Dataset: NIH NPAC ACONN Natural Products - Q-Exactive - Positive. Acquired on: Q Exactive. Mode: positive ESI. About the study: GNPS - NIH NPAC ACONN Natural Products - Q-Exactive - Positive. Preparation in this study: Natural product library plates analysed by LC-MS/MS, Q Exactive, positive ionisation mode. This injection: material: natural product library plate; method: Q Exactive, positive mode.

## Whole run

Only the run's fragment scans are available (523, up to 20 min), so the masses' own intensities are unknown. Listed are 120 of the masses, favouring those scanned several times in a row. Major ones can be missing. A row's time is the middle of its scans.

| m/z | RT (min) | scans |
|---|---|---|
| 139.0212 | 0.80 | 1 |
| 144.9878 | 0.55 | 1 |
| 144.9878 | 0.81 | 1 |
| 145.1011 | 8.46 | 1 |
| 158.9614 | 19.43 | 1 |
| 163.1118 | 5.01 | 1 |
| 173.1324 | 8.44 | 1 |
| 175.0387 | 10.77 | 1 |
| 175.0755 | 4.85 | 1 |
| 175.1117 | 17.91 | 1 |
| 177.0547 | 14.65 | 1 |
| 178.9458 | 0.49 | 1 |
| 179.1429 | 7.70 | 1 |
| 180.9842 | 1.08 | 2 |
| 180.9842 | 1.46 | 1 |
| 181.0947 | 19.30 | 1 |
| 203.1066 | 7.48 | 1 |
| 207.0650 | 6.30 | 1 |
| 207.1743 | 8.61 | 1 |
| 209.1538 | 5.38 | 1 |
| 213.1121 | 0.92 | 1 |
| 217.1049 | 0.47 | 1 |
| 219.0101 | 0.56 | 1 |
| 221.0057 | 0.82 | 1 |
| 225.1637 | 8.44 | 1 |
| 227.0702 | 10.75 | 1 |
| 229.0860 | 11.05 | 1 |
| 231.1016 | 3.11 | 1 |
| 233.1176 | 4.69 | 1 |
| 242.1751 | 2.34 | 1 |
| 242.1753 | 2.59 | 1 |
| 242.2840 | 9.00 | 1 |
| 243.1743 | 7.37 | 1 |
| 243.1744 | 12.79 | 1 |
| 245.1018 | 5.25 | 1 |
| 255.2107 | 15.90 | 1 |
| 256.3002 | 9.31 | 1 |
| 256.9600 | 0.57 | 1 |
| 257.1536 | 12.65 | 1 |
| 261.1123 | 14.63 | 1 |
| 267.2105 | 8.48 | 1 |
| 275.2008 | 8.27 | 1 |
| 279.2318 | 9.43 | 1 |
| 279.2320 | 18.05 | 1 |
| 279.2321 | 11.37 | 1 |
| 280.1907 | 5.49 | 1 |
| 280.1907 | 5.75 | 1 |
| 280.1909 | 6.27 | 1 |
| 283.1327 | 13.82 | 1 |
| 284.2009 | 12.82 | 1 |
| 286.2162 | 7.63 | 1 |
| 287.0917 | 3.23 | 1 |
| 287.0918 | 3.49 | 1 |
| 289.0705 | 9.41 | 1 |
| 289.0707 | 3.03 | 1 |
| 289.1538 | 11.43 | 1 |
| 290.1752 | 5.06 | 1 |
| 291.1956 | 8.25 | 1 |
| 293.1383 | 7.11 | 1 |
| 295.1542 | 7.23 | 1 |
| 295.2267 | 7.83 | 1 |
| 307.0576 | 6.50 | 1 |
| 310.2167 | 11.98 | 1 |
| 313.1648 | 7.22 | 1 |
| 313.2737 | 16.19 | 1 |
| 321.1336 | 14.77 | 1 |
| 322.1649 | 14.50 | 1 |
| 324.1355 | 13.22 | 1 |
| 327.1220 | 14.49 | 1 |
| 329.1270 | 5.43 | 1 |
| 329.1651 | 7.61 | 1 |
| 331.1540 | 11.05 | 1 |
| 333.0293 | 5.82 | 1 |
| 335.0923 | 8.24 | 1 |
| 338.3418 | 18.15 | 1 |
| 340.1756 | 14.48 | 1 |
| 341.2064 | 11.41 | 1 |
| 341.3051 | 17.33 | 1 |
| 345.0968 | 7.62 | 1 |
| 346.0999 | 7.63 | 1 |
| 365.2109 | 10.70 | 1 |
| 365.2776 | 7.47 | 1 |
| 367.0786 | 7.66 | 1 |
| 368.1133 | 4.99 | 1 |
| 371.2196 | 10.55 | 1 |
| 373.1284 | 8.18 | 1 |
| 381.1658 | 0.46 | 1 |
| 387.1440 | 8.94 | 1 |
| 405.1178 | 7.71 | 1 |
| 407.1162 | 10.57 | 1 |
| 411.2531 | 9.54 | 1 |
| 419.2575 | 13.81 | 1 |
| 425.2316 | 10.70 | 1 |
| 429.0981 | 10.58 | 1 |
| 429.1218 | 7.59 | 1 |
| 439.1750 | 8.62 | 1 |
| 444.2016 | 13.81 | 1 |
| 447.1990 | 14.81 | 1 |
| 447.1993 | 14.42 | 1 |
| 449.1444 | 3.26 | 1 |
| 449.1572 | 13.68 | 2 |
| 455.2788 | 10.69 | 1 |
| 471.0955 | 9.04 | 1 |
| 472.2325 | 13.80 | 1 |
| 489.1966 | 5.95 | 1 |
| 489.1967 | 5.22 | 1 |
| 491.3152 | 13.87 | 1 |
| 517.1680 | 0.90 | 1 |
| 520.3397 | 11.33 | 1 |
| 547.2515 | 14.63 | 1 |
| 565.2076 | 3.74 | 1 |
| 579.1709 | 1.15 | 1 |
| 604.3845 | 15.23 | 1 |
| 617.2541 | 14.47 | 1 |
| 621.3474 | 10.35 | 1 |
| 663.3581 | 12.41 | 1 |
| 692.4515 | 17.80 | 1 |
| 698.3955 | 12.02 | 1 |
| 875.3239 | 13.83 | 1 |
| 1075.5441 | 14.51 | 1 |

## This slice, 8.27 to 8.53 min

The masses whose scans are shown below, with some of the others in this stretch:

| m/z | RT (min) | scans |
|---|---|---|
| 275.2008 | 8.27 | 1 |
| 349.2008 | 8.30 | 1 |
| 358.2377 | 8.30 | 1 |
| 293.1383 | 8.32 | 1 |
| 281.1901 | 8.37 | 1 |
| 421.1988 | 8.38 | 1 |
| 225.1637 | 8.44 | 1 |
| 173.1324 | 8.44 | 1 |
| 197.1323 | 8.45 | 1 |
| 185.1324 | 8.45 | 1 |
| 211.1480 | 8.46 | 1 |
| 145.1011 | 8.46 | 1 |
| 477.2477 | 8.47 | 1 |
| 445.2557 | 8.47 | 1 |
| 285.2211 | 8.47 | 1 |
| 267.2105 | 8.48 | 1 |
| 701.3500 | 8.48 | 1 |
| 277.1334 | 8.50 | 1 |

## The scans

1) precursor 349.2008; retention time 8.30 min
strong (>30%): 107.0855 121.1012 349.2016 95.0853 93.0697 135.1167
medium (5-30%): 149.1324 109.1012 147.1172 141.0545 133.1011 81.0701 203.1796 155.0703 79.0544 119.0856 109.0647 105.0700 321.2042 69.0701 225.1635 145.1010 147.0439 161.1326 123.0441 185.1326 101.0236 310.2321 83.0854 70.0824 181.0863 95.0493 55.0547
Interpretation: Ion formula probably C20H29O5+. The call may need more than this one scan.
Assigned peaks:
- m/z 349.2016 C20H29O5+ (precursor)
- m/z 225.1635 C17H21+
- m/z 203.1796 C15H23+
- m/z 185.1326 C14H17+
- m/z 181.0863 C10H13O3+
- m/z 161.1326 C12H17+
- m/z 155.0703 C8H11O3+
- m/z 149.1324 C11H17+
- m/z 147.1172 C11H15+
- m/z 147.0439 C9H7O2+
- m/z 145.1010 C11H13+
- m/z 141.0545 C7H9O3+
- m/z 135.1167 C10H15+
- m/z 133.1011 C10H13+
- m/z 123.0441 C7H7O2+
- m/z 121.1012 C9H13+
- m/z 119.0856 C9H11+
- m/z 109.1012 C8H13+
- m/z 109.0647 C7H9O+
- m/z 107.0855 C8H11+
- m/z 105.0700 C8H9+
- m/z 101.0236 C4H5O3+
- m/z 95.0853 C7H11+
- m/z 95.0493 C6H7O+
- m/z 93.0697 C7H9+
- m/z 83.0854 C6H11+
- m/z 81.0701 C6H9+
- m/z 79.0544 C6H7+
- m/z 69.0701 C5H9+
- m/z 55.0547 C4H7+

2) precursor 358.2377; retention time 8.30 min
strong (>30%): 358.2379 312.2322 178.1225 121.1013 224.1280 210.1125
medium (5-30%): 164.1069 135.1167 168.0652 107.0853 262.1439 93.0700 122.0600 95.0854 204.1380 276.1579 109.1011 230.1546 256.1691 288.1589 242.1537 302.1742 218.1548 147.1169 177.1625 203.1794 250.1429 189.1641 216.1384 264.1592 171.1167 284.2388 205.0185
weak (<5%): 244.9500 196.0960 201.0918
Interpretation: Composition C22H32NO3+; not identified further.
Assigned peaks:
- m/z 358.2379 C22H32NO3+ (precursor)
- m/z 312.2322 C21H30NO+ loss of CH2O2
- m/z 302.1742 C18H24NO3+ loss of C4H8
- m/z 288.1589 C17H22NO3+ loss of C5H10
- m/z 264.1592 C15H22NO3+ loss of C7H10
- m/z 262.1439 C15H20NO3+ loss of C7H12
- m/z 256.1691 C17H22NO+
- m/z 250.1429 C14H20NO3+
- m/z 242.1537 C16H20NO+
- m/z 230.1546 C15H20NO+
- m/z 224.1280 C12H18NO3+
- m/z 218.1548 C14H20NO+
- m/z 216.1384 C14H18NO+
- m/z 210.1125 C11H16NO3+
- m/z 204.1380 C13H18NO+
- m/z 203.1794 C15H23+
- m/z 201.0918 C13H13O2+
- m/z 196.0960 C10H14NO3+
- m/z 189.1641 C14H21+
- m/z 178.1225 C11H16NO+
- m/z 171.1167 C13H15+
- m/z 168.0652 C8H10NO3+
- m/z 164.1069 C10H14NO+
- m/z 147.1169 C11H15+
- m/z 135.1167 C10H15+
- m/z 122.0600 C7H8NO+
- m/z 121.1013 C9H13+
- m/z 109.1011 C8H13+
- m/z 107.0853 C8H11+
- m/z 95.0854 C7H11+
- m/z 93.0700 C7H9+

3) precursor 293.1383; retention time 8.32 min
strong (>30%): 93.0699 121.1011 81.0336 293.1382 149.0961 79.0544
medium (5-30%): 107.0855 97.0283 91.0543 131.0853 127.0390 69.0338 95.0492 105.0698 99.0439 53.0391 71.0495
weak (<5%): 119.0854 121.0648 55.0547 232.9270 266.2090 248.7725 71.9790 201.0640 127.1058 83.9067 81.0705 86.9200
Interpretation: Composition C16H21O5+; not identified further.
Assigned peaks:
- m/z 293.1382 C16H21O5+ (precursor)
- m/z 149.0961 C10H13O+
- m/z 131.0853 C10H11+
- m/z 127.0390 C6H7O3+
- m/z 121.1011 C9H13+
- m/z 119.0854 C9H11+
- m/z 107.0855 C8H11+
- m/z 105.0698 C8H9+
- m/z 99.0439 C5H7O2+
- m/z 97.0283 C5H5O2+
- m/z 95.0492 C6H7O+
- m/z 93.0699 C7H9+
- m/z 91.0543 C7H7+
- m/z 81.0336 C5H5O+
- m/z 79.0544 C6H7+
- m/z 71.0495 C4H7O+
- m/z 69.0338 C4H5O+
- m/z 53.0391 C4H5+

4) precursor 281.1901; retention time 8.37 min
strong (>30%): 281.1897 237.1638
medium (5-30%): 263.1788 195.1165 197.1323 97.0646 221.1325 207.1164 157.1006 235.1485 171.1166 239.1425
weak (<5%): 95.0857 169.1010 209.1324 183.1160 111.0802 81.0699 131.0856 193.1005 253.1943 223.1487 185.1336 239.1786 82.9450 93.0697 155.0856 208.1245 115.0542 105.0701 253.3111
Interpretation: Composition C20H25O+; not identified further.
Assigned peaks:
- m/z 281.1897 C20H25O+ (precursor)
- m/z 263.1788 C20H23+ loss of H2O
- m/z 253.1943 C19H25+ loss of CO
- m/z 239.1786 C18H23+ loss of C2H2O
- m/z 239.1425 C17H19O+ loss of C3H6
- m/z 237.1638 C18H21+ loss of C2H4O
- m/z 235.1485 C18H19+ loss of C2H6O
- m/z 223.1487 C17H19+ loss of C3H6O
- m/z 221.1325 C17H17+ loss of C3H8O
- m/z 209.1324 C16H17+ loss of C4H8O
- m/z 207.1164 C16H15+ loss of C4H10O
- m/z 197.1323 C15H17+ loss of C5H8O
- m/z 195.1165 C15H15+ loss of C5H10O
- m/z 193.1005 C15H13+ loss of C5H12O
- m/z 183.1160 C14H15+ loss of C6H10O
- m/z 171.1166 C13H15+
- m/z 169.1010 C13H13+
- m/z 157.1006 C12H13+
- m/z 155.0856 C12H11+
- m/z 131.0856 C10H11+
- m/z 115.0542 C9H7+
- m/z 111.0802 C7H11O+
- m/z 105.0701 C8H9+
- m/z 97.0646 C6H9O+
- m/z 95.0857 C7H11+
- m/z 93.0697 C7H9+
- m/z 81.0699 C6H9+

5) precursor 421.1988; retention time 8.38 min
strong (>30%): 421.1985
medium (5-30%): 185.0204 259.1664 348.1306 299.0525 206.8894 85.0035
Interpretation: Composition C24H30NaO5+; not identified further.
Assigned peaks:
- m/z 421.1985 C24H30NaO5+ (precursor)
- m/z 259.1664 C15H24NaO2+
- m/z 185.0204 C9H6NaO3+

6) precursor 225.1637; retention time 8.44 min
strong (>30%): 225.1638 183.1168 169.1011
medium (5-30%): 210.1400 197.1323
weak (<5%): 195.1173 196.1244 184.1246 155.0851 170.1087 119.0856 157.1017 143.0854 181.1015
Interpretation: Composition C17H21+; not identified further.
Assigned peaks:
- m/z 225.1638 C17H21+ (precursor)
- m/z 210.1400 C16H18+•
- m/z 197.1323 C15H17+ loss of C2H4
- m/z 195.1173 C15H15+ loss of C2H6
- m/z 183.1168 C14H15+ loss of C3H6
- m/z 169.1011 C13H13+ loss of C4H8

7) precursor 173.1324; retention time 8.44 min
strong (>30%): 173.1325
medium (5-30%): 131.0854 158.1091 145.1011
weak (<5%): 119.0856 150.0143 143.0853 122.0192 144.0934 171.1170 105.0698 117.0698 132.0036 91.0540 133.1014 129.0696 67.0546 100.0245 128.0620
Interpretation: Composition C13H17+; not identified further.
Assigned peaks:
- m/z 173.1325 C13H17+ (precursor)
- m/z 158.1091 C12H14+•
- m/z 145.1011 C11H13+ loss of C2H4
- m/z 144.0934 C11H12+•
- m/z 143.0853 C11H11+ loss of C2H6
- m/z 133.1014 C10H13+ loss of C3H4
- m/z 131.0854 C10H11+ loss of C3H6
- m/z 129.0696 C10H9+ loss of C3H8
- m/z 119.0856 C9H11+ loss of C4H6
- m/z 117.0698 C9H9+ loss of C4H8
- m/z 105.0698 C8H9+ loss of C5H8
- m/z 91.0540 C7H7+ loss of C6H10

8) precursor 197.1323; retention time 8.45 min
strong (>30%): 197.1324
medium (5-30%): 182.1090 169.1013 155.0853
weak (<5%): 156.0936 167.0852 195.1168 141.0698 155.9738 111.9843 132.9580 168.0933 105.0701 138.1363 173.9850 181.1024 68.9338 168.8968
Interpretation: Composition C15H17+; not identified further.
Assigned peaks:
- m/z 197.1324 C15H17+ (precursor)
- m/z 182.1090 C14H14+•
- m/z 169.1013 C13H13+ loss of C2H4
- m/z 167.0852 C13H11+ loss of C2H6
- m/z 156.0936 C12H12+•
- m/z 155.0853 C12H11+ loss of C3H6
- m/z 141.0698 C11H9+ loss of C4H8
- m/z 105.0701 C8H9+ loss of C7H8

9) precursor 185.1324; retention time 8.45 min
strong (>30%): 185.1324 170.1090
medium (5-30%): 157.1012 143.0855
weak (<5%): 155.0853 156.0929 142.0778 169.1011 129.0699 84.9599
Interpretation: Composition C14H17+; not identified further.
Assigned peaks:
- m/z 185.1324 C14H17+ (precursor)
- m/z 170.1090 C13H14+•
- m/z 157.1012 C12H13+ loss of C2H4
- m/z 143.0855 C11H11+ loss of C3H6

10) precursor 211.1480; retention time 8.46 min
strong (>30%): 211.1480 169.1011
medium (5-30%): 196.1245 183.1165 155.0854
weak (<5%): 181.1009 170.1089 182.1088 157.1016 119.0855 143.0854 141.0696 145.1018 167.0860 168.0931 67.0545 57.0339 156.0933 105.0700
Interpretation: Composition C16H19+; not identified further.
Assigned peaks:
- m/z 211.1480 C16H19+ (precursor)
- m/z 196.1245 C15H16+•
- m/z 183.1165 C14H15+ loss of C2H4
- m/z 181.1009 C14H13+ loss of C2H6
- m/z 169.1011 C13H13+ loss of C3H6
- m/z 157.1016 C12H13+ loss of C4H6
- m/z 155.0854 C12H11+ loss of C4H8
- m/z 143.0854 C11H11+ loss of C5H8
- m/z 119.0855 C9H11+ loss of C7H8

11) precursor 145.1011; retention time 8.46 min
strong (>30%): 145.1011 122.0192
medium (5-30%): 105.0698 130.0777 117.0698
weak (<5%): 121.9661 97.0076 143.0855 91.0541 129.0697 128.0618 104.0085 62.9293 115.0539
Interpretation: Composition C11H13+; not identified further.

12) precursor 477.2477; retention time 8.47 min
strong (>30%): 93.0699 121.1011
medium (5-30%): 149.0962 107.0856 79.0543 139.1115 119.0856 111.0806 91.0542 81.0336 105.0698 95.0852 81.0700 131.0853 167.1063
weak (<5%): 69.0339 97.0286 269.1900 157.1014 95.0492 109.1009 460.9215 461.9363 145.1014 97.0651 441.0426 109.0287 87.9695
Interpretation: Tentatively Cuniloside, CC(C)(O)C1CC=C(C(=O)OCC2OC(OC(=O)C3=CCC(C(C)(C)O)CC3)C(O)C(O)C2O)CC1 or a related isomer (C26H40O10, [M+H-2H2O]+).
Assigned peaks:
- m/z 269.1900 C19H25O+
- m/z 167.1063 C10H15O2+
- m/z 149.0962 C10H13O+
- m/z 139.1115 C9H15O+
- m/z 131.0853 C10H11+
- m/z 121.1011 C9H13+
- m/z 119.0856 C9H11+
- m/z 111.0806 C7H11O+
- m/z 107.0856 C8H11+
- m/z 105.0698 C8H9+
- m/z 97.0286 C5H5O2+
- m/z 95.0852 C7H11+
- m/z 93.0699 C7H9+
- m/z 91.0542 C7H7+
- m/z 81.0700 C6H9+
- m/z 81.0336 C5H5O+
- m/z 79.0543 C6H7+
- m/z 69.0339 C4H5O+

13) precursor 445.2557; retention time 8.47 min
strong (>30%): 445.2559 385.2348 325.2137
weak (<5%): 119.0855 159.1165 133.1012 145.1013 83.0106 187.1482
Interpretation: Ion C24H38NaO6+, likely [M+Na]+ of C24H38O6; structure open. Likely class: Prenol lipids.
Assigned peaks:
- m/z 445.2559 C24H38NaO6+ (precursor)
- m/z 385.2348 C22H34NaO4+ loss of C2H4O2
- m/z 325.2137 C20H30NaO2+

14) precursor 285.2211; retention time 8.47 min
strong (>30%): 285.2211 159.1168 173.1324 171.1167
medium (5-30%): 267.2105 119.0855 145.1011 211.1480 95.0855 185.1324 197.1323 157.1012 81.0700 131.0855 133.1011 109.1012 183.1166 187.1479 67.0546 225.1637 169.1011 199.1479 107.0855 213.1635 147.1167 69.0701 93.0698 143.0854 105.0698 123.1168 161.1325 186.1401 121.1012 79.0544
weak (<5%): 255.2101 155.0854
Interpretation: Composition C20H29O+; not identified further.
Assigned peaks:
- m/z 285.2211 C20H29O+ (precursor)
- m/z 267.2105 C20H27+ loss of H2O
- m/z 255.2101 C19H27+ loss of CH2O
- m/z 225.1637 C17H21+ loss of C3H8O
- m/z 213.1635 C16H21+ loss of C4H8O
- m/z 211.1480 C16H19+ loss of C4H10O
- m/z 199.1479 C15H19+ loss of C5H10O
- m/z 197.1323 C15H17+ loss of C5H12O
- m/z 187.1479 C14H19+ loss of C6H10O
- m/z 186.1401 C14H18+•
- m/z 185.1324 C14H17+
- m/z 183.1166 C14H15+
- m/z 173.1324 C13H17+
- m/z 171.1167 C13H15+
- m/z 169.1011 C13H13+
- m/z 161.1325 C12H17+
- m/z 159.1168 C12H15+
- m/z 157.1012 C12H13+
- m/z 155.0854 C12H11+
- m/z 147.1167 C11H15+
- m/z 145.1011 C11H13+
- m/z 143.0854 C11H11+
- m/z 133.1011 C10H13+
- m/z 131.0855 C10H11+
- m/z 123.1168 C9H15+
- m/z 121.1012 C9H13+
- m/z 119.0855 C9H11+
- m/z 109.1012 C8H13+
- m/z 107.0855 C8H11+
- m/z 105.0698 C8H9+
- m/z 95.0855 C7H11+
- m/z 93.0698 C7H9+
- m/z 81.0700 C6H9+
- m/z 79.0544 C6H7+
- m/z 69.0701 C5H9+
- m/z 67.0546 C5H7+

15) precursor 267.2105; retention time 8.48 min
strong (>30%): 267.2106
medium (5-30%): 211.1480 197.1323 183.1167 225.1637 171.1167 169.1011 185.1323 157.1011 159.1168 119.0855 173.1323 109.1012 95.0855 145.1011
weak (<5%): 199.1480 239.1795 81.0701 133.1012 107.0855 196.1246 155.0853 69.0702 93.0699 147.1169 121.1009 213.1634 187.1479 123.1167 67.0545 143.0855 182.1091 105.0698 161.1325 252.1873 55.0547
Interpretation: Composition C20H27+; not identified further.
Assigned peaks:
- m/z 267.2106 C20H27+ (precursor)
- m/z 239.1795 C18H23+ loss of C2H4
- m/z 225.1637 C17H21+ loss of C3H6
- m/z 213.1634 C16H21+ loss of C4H6
- m/z 211.1480 C16H19+ loss of C4H8
- m/z 199.1480 C15H19+ loss of C5H8
- m/z 197.1323 C15H17+ loss of C5H10
- m/z 187.1479 C14H19+ loss of C6H8
- m/z 185.1323 C14H17+ loss of C6H10
- m/z 183.1167 C14H15+ loss of C6H12
- m/z 173.1323 C13H17+ loss of C7H10
- m/z 171.1167 C13H15+ loss of C7H12
- m/z 169.1011 C13H13+ loss of C7H14
- m/z 161.1325 C12H17+
- m/z 159.1168 C12H15+
- m/z 157.1011 C12H13+
- m/z 155.0853 C12H11+
- m/z 147.1169 C11H15+
- m/z 145.1011 C11H13+
- m/z 143.0855 C11H11+
- m/z 133.1012 C10H13+
- m/z 123.1167 C9H15+
- m/z 121.1009 C9H13+
- m/z 119.0855 C9H11+
- m/z 109.1012 C8H13+
- m/z 107.0855 C8H11+
- m/z 105.0698 C8H9+
- m/z 95.0855 C7H11+
- m/z 93.0699 C7H9+
- m/z 81.0701 C6H9+
- m/z 69.0702 C5H9+
- m/z 67.0545 C5H7+
- m/z 55.0547 C4H7+

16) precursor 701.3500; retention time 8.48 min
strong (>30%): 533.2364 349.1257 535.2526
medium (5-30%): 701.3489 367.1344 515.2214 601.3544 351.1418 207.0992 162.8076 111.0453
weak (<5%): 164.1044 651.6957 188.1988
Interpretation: Ion formula probably C36H54NaO12+.
Assigned peaks:
- m/z 701.3489 C36H54NaO12+ (precursor)
- m/z 351.1418 C16H24NaO7+
- m/z 349.1257 C16H22NaO7+
- m/z 207.0992 C10H16NaO3+

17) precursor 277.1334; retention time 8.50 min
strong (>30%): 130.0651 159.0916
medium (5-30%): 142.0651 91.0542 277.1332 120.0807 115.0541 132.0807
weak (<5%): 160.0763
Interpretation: Composition C18H17N2O+; not identified further.
Assigned peaks:
- m/z 277.1332 C18H17N2O+ (precursor)
- m/z 159.0916 C10H11N2+
- m/z 142.0651 C10H8N+
- m/z 132.0807 C9H10N+
- m/z 130.0651 C9H8N+
- m/z 120.0807 C8H10N+
- m/z 115.0541 C9H7+
- m/z 91.0542 C7H7+

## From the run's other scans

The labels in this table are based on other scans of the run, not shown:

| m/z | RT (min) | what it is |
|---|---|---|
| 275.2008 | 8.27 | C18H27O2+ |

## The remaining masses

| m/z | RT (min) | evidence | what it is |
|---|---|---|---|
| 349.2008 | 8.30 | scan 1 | tentatively C20H29O5+ |
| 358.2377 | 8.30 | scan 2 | C22H32NO3+ |
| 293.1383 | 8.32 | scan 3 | C16H21O5+ |
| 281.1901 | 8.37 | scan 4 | C20H25O+ |
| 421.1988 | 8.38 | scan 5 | C24H30NaO5+ |
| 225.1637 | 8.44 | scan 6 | C17H21+ |
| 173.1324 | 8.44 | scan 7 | C13H17+ |
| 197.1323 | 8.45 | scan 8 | C15H17+ |
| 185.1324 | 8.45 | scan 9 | C14H17+ |
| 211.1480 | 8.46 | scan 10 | C16H19+ |
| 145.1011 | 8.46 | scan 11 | probably C11H13+ |
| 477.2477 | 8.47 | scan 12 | tentatively Cuniloside or an isomer, C26H40O10 [M+H-2H2O]+ |
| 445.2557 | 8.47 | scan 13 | probably C24H38O6 [M+Na]+ |
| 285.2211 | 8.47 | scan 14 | C20H29O+ |
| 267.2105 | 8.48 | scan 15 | C20H27+ |
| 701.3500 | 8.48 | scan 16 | tentatively C36H54NaO12+ |
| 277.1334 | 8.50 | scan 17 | C18H17N2O+ |